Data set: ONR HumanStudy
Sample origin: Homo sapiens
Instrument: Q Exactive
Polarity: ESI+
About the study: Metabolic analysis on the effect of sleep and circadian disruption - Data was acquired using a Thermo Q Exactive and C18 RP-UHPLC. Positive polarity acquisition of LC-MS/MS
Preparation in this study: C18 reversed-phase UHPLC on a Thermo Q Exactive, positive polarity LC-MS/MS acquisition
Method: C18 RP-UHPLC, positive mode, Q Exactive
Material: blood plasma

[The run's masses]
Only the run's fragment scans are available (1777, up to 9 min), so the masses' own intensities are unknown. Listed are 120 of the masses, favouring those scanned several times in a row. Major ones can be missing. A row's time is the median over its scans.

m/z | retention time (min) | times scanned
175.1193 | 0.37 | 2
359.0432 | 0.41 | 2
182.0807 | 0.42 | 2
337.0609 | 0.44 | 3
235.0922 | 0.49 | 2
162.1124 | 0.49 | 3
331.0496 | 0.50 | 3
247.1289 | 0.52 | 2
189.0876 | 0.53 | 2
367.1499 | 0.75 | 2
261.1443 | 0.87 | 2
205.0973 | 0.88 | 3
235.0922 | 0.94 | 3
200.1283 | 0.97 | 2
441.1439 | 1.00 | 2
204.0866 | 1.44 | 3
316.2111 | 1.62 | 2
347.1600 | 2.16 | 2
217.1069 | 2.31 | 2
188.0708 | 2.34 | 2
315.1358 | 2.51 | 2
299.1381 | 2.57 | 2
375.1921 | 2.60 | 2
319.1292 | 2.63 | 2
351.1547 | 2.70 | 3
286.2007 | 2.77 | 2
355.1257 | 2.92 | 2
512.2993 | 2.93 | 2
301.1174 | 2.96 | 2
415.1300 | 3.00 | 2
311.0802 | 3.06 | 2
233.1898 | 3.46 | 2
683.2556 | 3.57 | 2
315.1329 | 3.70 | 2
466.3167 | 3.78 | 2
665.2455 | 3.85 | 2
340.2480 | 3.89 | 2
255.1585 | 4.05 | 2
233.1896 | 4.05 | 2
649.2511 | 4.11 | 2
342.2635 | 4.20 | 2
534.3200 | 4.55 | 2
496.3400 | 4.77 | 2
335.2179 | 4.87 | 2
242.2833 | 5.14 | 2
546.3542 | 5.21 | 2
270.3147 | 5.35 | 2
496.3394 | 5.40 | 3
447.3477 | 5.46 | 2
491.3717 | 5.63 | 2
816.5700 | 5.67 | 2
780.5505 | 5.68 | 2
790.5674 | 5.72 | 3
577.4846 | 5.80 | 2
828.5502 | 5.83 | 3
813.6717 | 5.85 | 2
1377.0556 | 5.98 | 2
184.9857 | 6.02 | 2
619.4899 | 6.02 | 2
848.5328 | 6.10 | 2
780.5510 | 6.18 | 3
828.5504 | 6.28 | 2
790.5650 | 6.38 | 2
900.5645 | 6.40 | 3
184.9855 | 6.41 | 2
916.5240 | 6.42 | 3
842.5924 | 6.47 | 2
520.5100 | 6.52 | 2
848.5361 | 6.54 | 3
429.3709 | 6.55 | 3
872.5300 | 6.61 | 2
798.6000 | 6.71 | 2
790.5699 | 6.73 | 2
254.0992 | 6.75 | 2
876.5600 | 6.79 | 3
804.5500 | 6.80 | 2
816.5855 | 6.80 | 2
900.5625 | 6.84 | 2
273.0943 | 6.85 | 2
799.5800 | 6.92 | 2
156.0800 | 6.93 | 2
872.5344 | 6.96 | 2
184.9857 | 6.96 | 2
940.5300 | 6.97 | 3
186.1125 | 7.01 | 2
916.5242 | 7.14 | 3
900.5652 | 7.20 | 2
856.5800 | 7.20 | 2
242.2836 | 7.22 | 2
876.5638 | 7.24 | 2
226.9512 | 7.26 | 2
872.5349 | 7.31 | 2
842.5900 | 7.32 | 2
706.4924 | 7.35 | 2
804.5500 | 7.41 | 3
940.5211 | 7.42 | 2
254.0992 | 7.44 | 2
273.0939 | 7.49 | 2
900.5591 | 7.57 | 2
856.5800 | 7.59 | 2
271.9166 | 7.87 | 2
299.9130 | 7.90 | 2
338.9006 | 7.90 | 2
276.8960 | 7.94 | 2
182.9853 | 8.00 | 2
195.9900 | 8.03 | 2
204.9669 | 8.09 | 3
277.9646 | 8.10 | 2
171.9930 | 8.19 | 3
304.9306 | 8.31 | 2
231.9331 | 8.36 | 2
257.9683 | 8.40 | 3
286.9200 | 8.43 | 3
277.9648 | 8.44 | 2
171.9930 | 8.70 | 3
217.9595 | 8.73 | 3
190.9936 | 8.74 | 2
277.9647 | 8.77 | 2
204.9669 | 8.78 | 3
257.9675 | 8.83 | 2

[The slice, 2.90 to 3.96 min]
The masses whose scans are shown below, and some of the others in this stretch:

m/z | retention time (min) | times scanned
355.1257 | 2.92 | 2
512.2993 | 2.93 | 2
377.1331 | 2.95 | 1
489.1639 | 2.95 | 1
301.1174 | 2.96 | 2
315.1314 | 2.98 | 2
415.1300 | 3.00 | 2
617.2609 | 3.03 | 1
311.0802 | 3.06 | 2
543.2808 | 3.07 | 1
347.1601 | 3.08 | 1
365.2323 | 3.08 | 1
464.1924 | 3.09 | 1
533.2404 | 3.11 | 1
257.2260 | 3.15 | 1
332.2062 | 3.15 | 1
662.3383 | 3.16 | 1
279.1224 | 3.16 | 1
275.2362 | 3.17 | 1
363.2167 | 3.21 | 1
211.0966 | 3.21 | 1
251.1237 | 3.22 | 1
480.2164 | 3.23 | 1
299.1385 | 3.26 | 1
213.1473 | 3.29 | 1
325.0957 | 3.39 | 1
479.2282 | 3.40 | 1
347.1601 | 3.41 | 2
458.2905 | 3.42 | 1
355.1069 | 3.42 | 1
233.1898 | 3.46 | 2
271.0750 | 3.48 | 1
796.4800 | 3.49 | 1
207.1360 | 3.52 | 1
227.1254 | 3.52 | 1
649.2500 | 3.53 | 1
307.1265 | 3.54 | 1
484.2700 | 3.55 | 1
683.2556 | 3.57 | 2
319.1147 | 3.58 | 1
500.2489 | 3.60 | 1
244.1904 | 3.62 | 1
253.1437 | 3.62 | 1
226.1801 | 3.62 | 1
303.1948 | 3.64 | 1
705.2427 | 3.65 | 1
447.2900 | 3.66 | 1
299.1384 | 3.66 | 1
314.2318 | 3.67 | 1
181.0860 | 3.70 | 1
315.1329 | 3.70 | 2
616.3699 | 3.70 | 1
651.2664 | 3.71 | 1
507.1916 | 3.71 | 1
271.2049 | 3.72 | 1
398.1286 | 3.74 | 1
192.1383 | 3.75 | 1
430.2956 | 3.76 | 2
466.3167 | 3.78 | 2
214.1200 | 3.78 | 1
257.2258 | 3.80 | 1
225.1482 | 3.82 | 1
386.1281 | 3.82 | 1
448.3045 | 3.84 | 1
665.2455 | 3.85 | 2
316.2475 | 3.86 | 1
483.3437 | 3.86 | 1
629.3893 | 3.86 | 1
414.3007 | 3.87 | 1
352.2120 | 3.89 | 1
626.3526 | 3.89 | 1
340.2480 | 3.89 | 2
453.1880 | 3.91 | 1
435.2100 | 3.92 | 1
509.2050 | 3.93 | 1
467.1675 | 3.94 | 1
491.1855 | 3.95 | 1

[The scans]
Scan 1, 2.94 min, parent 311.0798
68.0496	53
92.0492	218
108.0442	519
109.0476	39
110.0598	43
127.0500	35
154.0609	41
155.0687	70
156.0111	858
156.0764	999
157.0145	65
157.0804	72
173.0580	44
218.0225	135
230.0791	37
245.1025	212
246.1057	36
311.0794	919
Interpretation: Peaks explained: 245.1025 C12H13N4O2+, 218.0225 C6H8N3O4S+, 156.0764 C6H10N3O2+, 156.0111 C6H6NO2S+, 108.0442 C6H6NO+, 92.0492 C6H6N+. Level 2: Sulfadimethoxine | C12H14N4O4S | [M+H]+ | COc1cc(NS(=O)(=O)c2ccc(N)cc2)nc(OC)n1 Could also be Sulfadoxine (COc1ncnc(NS(=O)(=O)c2ccc(N)cc2)c1OC). Compound class: Benzene and substituted derivatives.

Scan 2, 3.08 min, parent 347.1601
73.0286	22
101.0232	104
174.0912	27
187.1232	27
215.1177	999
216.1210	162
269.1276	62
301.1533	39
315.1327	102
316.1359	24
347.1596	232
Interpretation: Assigned ions: 315.1327 C17H19N2O4+, 269.1276 C16H17N2O2+, 215.1177 C13H15N2O+, 101.0232 C4H5O3+. Ion C18H23N2O5+, likely [M+H]+ of C18H22N2O5; structure open.

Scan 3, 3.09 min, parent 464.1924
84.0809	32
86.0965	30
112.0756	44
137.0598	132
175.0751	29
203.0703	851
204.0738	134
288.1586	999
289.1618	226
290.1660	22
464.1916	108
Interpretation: Fragments: 288.1586 C17H22NO3+, 203.0703 C12H11O3+, 137.0598 C8H9O2+, 112.0756 C6H10NO+. Ion C23H30NO9+, likely [M+H]+ of C23H29NO9; structure open. Class: Organooxygen compounds.
Chance of each structure for C23H29NO9 [M+H]+: COc1cc(C=CC=CC(=O)N2CCCCC2)ccc1OC1OC(C(=O)O)C(O)C(O)C1O (in silico) 21%; COc1ccc(C=CC=CC(=O)N2CCCCC2)cc1OC1OC(C(=O)O)C(O)C(O)C1O (in silico) 3%; not listed 76%

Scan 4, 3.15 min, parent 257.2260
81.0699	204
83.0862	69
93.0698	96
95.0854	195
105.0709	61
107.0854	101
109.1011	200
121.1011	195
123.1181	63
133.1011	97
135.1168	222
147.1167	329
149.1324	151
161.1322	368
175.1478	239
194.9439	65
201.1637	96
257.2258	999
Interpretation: Assigned ions: 161.1322 C12H17+, 147.1167 C11H15+. Ion formula C19H29+; adduct and structure open. Class: Steroids and steroid derivatives.
Chance of each structure: Androstane-3,17-diol, CC12CCC3C(CCC4CC(O)CCC43C)C1CCC2O as [M+H-2H2O]+ 8%; CC12CCCC1C1CC=C3CC(O)CCC3(C)C1CC2 as [M+H-H2O]+ 8%; CC12CCCC=C1CCC1C2CCC2(C)C(O)CCC12 as [M+H-H2O]+ 8%; not listed 76%

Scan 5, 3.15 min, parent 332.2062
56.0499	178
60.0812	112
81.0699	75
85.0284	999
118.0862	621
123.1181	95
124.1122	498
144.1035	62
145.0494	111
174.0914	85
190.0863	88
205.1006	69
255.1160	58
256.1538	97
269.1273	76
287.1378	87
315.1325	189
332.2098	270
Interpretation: Peaks explained: 124.1122 C8H14N+, 118.0862 C5H12NO2+, 85.0284 C4H5O2+, 56.0499 C3H6N+. [M+H]+ of CAR 9:1;O2, C16H29NO6 (rule-based lipid annotation).

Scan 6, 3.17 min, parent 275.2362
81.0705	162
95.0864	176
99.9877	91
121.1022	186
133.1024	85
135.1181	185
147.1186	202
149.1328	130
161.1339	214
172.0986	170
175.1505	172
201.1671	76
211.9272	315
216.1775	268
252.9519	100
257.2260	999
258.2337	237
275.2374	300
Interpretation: Mass differences fit H2O to 257.2260. Assigned ions: 257.2260 C19H29+, 95.0864 C7H11+, 81.0705 C6H9+. Ion C19H31O+, likely [M+H]+ of C19H30O; structure open.

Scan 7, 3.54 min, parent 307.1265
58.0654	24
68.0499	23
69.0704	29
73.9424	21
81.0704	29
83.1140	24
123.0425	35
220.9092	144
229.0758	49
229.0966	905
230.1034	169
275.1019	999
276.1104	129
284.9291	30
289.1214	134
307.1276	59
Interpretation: Peaks explained: 275.1019 C14H15N2O4+, 230.1034 C10H16NO5+, 229.0966 C13H13N2O2+. Ion C15H19N2O5+, likely [M+H]+ of C15H18N2O5; structure open.

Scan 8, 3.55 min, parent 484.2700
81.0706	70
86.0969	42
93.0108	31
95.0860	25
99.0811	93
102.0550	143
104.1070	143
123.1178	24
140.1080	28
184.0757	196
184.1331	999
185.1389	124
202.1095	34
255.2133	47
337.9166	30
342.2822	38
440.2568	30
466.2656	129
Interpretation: By mass alone: 104.1070 C5H14NO+, 102.0550 C4H8NO2+, 99.0811 C6H11O+, 81.0706 C6H9+.

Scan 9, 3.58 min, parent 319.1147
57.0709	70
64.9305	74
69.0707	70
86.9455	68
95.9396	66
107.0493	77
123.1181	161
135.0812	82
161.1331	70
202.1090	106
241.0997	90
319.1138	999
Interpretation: Tentative composition C15H20NaO6+. Another ion of the same compound would help confirm this.

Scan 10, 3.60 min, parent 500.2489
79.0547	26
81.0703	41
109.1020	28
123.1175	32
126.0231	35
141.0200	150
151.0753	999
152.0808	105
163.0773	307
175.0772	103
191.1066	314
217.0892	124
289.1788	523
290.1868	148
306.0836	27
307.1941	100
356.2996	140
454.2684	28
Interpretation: Fragments: 289.1788 C18H25O3+, 191.1066 C12H15O2+, 151.0753 C9H11O2+. Ion C24H38NO10+, likely [M+NH4]+ of C24H34O10; structure open.

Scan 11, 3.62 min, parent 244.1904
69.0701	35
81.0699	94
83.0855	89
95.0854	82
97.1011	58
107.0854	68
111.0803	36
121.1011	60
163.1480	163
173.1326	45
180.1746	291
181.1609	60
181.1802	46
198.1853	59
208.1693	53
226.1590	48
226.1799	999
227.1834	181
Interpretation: Fragment formulas: 226.1799 C13H24NO2+, 180.1746 C12H22N+, 163.1480 C12H19+, 95.0854 C7H11+, 83.0855 C6H11+, 81.0699 C6H9+. Ion C13H26NO3+, likely [M+H]+ of C13H25NO3; structure open. Class: Fatty Acyls.
Chance of each structure for C13H25NO3 [M+H]+: 13-amino-13-oxotridecanoic acid, NC(=O)CCCCCCCCCCCC(=O)O (in silico) 21%; not listed 79%

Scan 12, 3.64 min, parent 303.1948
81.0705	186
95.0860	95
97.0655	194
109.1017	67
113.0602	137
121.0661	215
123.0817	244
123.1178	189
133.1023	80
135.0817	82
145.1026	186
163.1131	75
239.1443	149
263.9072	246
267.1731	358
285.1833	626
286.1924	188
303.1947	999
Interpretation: Fragment formulas: 285.1833 C19H25O2+, 267.1731 C19H23O+, 239.1443 C17H19O+, 113.0602 C6H9O2+, 97.0655 C6H9O+, 81.0705 C6H9+. Ion formula C19H27O3+; adduct and structure open.
Chance of each structure for C19H26O3 [M+H]+: 9alpha-hydroxy-androst-4-ene-3,17-dione, CC12CCC3(O)C(CCC4=CC(=O)CCC43C)C1CCC2=O 10%; 4-Androsten-11beta-ol-3,17-dione, CC12CC(O)C3C(CCC4=CC(=O)CCC43C)C1CCC2=O 9%; CC1C2=CC(=O)CCC(C)(O2)C2CCC3(C)C(=O)CCC3C12 6%; CC12CCC(=O)C=C1CCC1C2CCC2(C)C(=O)CCC12O 5%; CC1C(=O)C2(C)CC(O)C3C(CCC4=CC(=O)CCC43C)C12 5%; not listed 65%

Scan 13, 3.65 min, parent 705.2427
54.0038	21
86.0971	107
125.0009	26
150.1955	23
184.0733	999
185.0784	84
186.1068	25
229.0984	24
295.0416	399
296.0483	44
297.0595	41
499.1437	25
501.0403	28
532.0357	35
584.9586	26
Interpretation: By mass alone: 86.0971 C5H12N+.

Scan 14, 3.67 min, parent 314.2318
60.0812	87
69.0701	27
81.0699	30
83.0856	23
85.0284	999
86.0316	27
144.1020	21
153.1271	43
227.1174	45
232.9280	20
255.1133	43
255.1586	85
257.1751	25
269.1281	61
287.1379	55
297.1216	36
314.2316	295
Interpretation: Assigned product ions: 255.1586 C14H23O4+, 85.0284 C4H5O2+, 60.0812 C3H10N+. acylcarnitine; CAR 10:1; C17H31NO4; [M+H]+.

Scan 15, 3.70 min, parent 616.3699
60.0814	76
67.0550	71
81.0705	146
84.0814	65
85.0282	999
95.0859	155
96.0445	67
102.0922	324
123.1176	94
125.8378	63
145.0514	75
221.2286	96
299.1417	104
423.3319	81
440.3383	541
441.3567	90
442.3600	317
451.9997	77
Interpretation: Mass differences fit C6H8O6 to 440.3383. By mass alone: 123.1176 C9H15+, 102.0922 C5H12NO+, 95.0859 C7H11+, 85.0282 C4H5O2+, 81.0705 C6H9+. Possible markers: 85.0282 (the acylcarnitine marker). Tentative formulas, best first: C31H54NO11+ 0.44.

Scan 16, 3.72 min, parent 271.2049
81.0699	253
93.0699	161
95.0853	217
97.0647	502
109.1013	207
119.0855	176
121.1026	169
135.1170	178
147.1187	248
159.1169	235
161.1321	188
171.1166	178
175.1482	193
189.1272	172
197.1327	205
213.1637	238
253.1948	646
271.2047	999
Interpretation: Ion formula C19H27O+; adduct and structure open. Class: Steroids and steroid derivatives.

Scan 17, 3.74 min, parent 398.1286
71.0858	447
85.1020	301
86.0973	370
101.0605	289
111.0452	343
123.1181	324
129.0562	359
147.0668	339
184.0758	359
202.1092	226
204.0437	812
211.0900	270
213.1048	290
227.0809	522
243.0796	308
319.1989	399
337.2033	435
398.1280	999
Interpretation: By mass alone: 101.0605 C5H9O2+, 86.0973 C5H12N+, 85.1020 C6H13+, 71.0858 C5H11+.

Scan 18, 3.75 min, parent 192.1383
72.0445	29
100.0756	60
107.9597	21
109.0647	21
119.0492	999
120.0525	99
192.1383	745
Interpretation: Assigned ions: 119.0492 C8H7O+, 100.0756 C5H10NO+. Ion formula C12H18NO+; adduct and structure open. Class: Benzene and substituted derivatives.

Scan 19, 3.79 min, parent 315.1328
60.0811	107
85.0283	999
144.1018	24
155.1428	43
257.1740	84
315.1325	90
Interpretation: Peaks explained: 85.0283 C4H5O2+, 60.0811 C3H10N+. Ion formula C17H19N2O4+; adduct and structure open.

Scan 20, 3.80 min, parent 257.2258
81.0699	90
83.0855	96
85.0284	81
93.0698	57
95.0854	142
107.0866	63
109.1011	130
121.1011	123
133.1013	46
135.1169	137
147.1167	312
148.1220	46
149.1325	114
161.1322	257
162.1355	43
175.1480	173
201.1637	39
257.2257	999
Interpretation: Fragment formulas: 175.1480 C13H19+, 161.1322 C12H17+, 147.1167 C11H15+, 95.0854 C7H11+. Ion formula C19H29+; adduct and structure open. Class: Steroids and steroid derivatives.
Chance of each structure: Androstane-3,17-diol, CC12CCC3C(CCC4CC(O)CCC43C)C1CCC2O as [M+H-2H2O]+ 15%; CC12CCCC1C1CC=C3CC(O)CCC3(C)C1CC2 as [M+H-H2O]+ 9%; CC12CCCC=C1CCC1C2CCC2(C)C(O)CCC12 as [M+H-H2O]+ 9%; not listed 67%

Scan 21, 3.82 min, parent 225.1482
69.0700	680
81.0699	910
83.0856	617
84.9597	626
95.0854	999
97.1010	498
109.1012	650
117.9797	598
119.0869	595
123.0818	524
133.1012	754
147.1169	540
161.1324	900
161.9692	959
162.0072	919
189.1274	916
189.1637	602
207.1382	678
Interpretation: Assigned ions: 189.1274 C13H17O+, 161.1324 C12H17+, 133.1012 C10H13+, 95.0854 C7H11+, 81.0699 C6H9+, 69.0700 C5H9+. Ion formula C13H21O3+; adduct and structure open.
Chance of each structure for C13H20O3 [M+H]+: Methyl jasmonate, CCC=CCC1C(=O)CCC1CC(=O)OC 11%; not listed 89%

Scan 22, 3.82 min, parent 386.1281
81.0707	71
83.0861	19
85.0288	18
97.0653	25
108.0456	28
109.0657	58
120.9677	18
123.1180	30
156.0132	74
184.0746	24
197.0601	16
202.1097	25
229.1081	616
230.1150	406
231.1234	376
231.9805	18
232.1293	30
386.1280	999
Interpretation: Peaks explained: 231.1234 C12H15N4O+, 229.1081 C12H13N4O+, 109.0657 C7H9O+, 81.0707 C6H9+. Ion C18H20N5O3S+, likely [M+H]+ of C18H19N5O3S; structure open. Class: Benzene and substituted derivatives.
Chance of each structure for C18H19N5O3S [M+H]+: Nc1ccc(S(=O)(=O)Nc2nc3ccccc3nc2N2CCOCC2)cc1 11%; not listed 89%

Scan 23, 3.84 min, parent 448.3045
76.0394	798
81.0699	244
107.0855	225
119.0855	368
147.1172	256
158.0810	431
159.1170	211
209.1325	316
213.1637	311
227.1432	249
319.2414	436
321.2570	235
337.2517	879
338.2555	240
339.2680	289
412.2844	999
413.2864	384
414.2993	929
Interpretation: Peaks explained: 412.2844 C26H38NO3+, 337.2517 C24H33O+, 76.0394 C2H6NO2+. Ion formula C26H42NO5+; adduct and structure open.

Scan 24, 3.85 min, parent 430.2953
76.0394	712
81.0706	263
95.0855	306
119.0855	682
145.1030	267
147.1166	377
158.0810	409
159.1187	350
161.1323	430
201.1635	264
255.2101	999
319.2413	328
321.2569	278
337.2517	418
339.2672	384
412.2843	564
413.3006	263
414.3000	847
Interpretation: Peaks explained: 412.2843 C26H38NO3+, 337.2517 C24H33O+, 255.2101 C19H27+, 161.1323 C12H17+, 119.0855 C9H11+, 76.0394 C2H6NO2+. Ion formula C26H40NO4+; adduct and structure open. Class: Steroids and steroid derivatives.

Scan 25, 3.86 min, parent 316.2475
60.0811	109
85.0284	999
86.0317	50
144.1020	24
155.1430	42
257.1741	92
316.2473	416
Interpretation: [M+H]+ of CAR 10:0, C17H33NO4; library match, given at the level the spectrum supports. Branching and the place of the chain on the backbone are not determined.

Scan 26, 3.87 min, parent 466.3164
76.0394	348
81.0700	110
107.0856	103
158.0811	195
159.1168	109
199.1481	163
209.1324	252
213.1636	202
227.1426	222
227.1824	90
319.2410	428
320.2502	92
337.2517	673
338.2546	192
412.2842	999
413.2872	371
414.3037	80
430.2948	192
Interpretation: Assigned ions: 412.2842 C26H38NO3+, 337.2517 C24H33O+, 319.2410 C24H31+, 227.1426 C16H19O+, 209.1324 C16H17+, 76.0394 C2H6NO2+. [M+H]+, C26H43NO6, CC(CCC(=O)NCC(=O)O)C1CCC2C3C(O)CC4CC(O)CCC4(C)C3CC(O)C12C, glycocholic acid [level 2]. Compound class: Steroids and steroid derivatives.

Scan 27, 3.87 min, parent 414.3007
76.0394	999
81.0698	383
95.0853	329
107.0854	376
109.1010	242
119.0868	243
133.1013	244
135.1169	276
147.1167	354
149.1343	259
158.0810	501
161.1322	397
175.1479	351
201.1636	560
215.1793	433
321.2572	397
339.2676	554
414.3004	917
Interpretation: Peaks explained: 339.2676 C24H35O+, 201.1636 C15H21+, 76.0394 C2H6NO2+. Ion formula C26H40NO3+; adduct and structure open.

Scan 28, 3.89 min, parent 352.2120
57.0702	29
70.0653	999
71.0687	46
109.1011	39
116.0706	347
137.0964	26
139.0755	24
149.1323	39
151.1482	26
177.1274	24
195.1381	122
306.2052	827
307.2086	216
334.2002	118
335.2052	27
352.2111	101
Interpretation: Fragments: 306.2052 C18H28NO3+, 195.1381 C12H19O2+, 116.0706 C5H10NO2+, 70.0653 C4H8N+. Ion C19H30NO5+, likely [M+H]+ of C19H29NO5; structure open. Class: Carboxylic acids and derivatives.

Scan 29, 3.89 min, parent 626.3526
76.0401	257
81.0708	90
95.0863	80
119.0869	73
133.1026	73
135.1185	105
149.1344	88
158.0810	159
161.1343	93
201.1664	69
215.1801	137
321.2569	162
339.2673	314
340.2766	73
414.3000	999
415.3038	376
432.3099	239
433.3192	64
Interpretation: Peaks explained: 414.3000 C26H40NO3+, 339.2673 C24H35O+, 76.0401 C2H6NO2+. Ion C32H52NO11+, likely [M+H]+ of C32H51NO11; structure open. Class: Steroids and steroid derivatives.
Chance of each structure for C32H51NO11 [M+H]+: Glycochenodeoxycholic acid 3-glucuronide, CC(CCC(=O)NCC(=O)O)C1CCC2C3C(O)CC4CC(OC5OC(C(=O)O)C(O)C(O)C5O)CCC4(C)C3CCC12C 17%; CC(CCC(=O)NCC(=O)O)C1CCC2C3CCC4CC(OC5OC(C(=O)O)C(O)C(O)C5O)CCC4(C)C3CC(O)C12C (in silico) 12%; not listed 71%

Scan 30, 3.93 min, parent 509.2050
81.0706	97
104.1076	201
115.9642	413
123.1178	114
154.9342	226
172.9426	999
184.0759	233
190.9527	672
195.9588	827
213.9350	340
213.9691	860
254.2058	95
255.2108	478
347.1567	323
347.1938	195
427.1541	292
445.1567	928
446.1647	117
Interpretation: By mass alone: 104.1076 C5H14NO+, 81.0706 C6H9+. Possible markers: 104.1076 (choline).

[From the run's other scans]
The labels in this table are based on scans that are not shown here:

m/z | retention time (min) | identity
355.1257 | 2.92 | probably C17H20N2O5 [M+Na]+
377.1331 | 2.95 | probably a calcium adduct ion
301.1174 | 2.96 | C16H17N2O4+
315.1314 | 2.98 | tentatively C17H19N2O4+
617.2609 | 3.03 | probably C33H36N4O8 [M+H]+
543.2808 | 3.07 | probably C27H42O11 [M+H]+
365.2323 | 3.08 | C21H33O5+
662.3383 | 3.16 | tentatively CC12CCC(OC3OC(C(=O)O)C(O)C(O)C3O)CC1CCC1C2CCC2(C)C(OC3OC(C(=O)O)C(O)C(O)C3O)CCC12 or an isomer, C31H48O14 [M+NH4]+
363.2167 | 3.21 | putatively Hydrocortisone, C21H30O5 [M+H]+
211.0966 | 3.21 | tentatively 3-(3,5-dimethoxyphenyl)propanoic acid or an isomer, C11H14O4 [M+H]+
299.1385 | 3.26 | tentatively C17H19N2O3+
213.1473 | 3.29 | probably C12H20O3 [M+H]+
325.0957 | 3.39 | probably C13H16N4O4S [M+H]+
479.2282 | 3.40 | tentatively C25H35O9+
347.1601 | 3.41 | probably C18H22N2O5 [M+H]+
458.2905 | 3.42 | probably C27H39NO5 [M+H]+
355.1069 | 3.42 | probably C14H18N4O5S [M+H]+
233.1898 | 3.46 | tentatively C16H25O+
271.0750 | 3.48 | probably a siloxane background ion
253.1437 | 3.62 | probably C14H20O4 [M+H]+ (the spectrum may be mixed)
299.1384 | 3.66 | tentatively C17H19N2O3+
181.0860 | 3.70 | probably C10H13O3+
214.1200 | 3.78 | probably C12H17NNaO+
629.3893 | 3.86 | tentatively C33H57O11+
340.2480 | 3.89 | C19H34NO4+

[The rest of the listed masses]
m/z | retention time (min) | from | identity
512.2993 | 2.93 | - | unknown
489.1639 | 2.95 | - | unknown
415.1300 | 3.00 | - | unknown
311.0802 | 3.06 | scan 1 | putatively Sulfadimethoxine or an isomer, C12H14N4O4S [M+H]+, often an added standard
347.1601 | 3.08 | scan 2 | probably C18H22N2O5 [M+H]+
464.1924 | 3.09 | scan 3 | probably C23H29NO9 [M+H]+
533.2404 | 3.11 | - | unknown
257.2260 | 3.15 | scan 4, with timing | probably [M+H-H2O]+ of the molecule that gives 275.2362 (C19H30O)
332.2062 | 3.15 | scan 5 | CAR 9:1;O2, C16H29NO6 [M+H]+
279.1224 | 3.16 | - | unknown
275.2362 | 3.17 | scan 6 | probably C19H30O [M+H]+
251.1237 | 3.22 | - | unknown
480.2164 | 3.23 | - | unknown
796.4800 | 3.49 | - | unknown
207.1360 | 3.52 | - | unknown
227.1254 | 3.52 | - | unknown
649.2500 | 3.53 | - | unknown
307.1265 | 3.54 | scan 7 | probably C15H18N2O5 [M+H]+
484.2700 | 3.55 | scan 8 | unknown
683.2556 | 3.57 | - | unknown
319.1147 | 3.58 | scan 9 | tentatively C15H20NaO6+
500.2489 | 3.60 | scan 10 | probably C24H34O10 [M+NH4]+
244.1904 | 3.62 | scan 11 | probably C13H25NO3 [M+H]+
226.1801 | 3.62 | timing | probably [M+H-H2O]+ of the molecule that gives 244.1904 (C13H25NO3)
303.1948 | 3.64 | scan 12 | C19H27O3+
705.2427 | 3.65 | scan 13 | unknown
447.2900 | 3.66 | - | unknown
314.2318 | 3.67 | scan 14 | CAR 10:1, C17H31NO4 [M+H]+
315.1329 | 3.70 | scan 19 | C17H19N2O4+
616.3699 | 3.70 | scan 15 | unknown
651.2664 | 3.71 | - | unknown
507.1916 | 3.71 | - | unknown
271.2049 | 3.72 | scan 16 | C19H27O+
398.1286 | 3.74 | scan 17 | unknown
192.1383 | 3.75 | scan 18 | C12H18NO+
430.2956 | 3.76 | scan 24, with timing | probably [M+H-2H2O]+ of the molecule that gives 466.3167 (putatively glycocholic acid)
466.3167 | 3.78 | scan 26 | putatively glycocholic acid, C26H43NO6 [M+H]+
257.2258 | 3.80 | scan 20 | C19H29+
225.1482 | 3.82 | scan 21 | C13H21O3+
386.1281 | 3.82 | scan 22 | probably C18H19N5O3S [M+H]+
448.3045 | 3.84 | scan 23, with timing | probably [M+H-H2O]+ of the molecule that gives 466.3167 (putatively glycocholic acid)
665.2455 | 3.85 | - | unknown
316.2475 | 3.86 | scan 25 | putatively CAR 10:0, C17H33NO4 [M+H]+
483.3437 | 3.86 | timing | probably [M+NH4]+ of the molecule that gives 466.3167 (putatively glycocholic acid)
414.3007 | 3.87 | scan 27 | C26H40NO3+
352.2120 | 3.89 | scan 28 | probably C19H29NO5 [M+H]+
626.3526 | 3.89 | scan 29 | probably C32H51NO11 [M+H]+
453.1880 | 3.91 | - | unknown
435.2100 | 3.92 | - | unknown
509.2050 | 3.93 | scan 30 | unknown
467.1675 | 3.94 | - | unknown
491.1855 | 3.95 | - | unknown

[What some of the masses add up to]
- At 3.17 min, 2 masses probably come from one molecule, C19H30O: 275.2362 [M+H]+ and 257.2260 [M+H-H2O]+.
- At 3.62 min, 2 masses probably come from one molecule, C13H25NO3: 244.1904 [M+H]+ and 226.1801 [M+H-H2O]+.
- At 3.78 min, 4 masses probably come from one molecule, putatively glycocholic acid (C26H43NO6): 466.3167 [M+H]+, 483.3437 [M+NH4]+, 448.3045 [M+H-H2O]+ and 430.2956 [M+H-2H2O]+.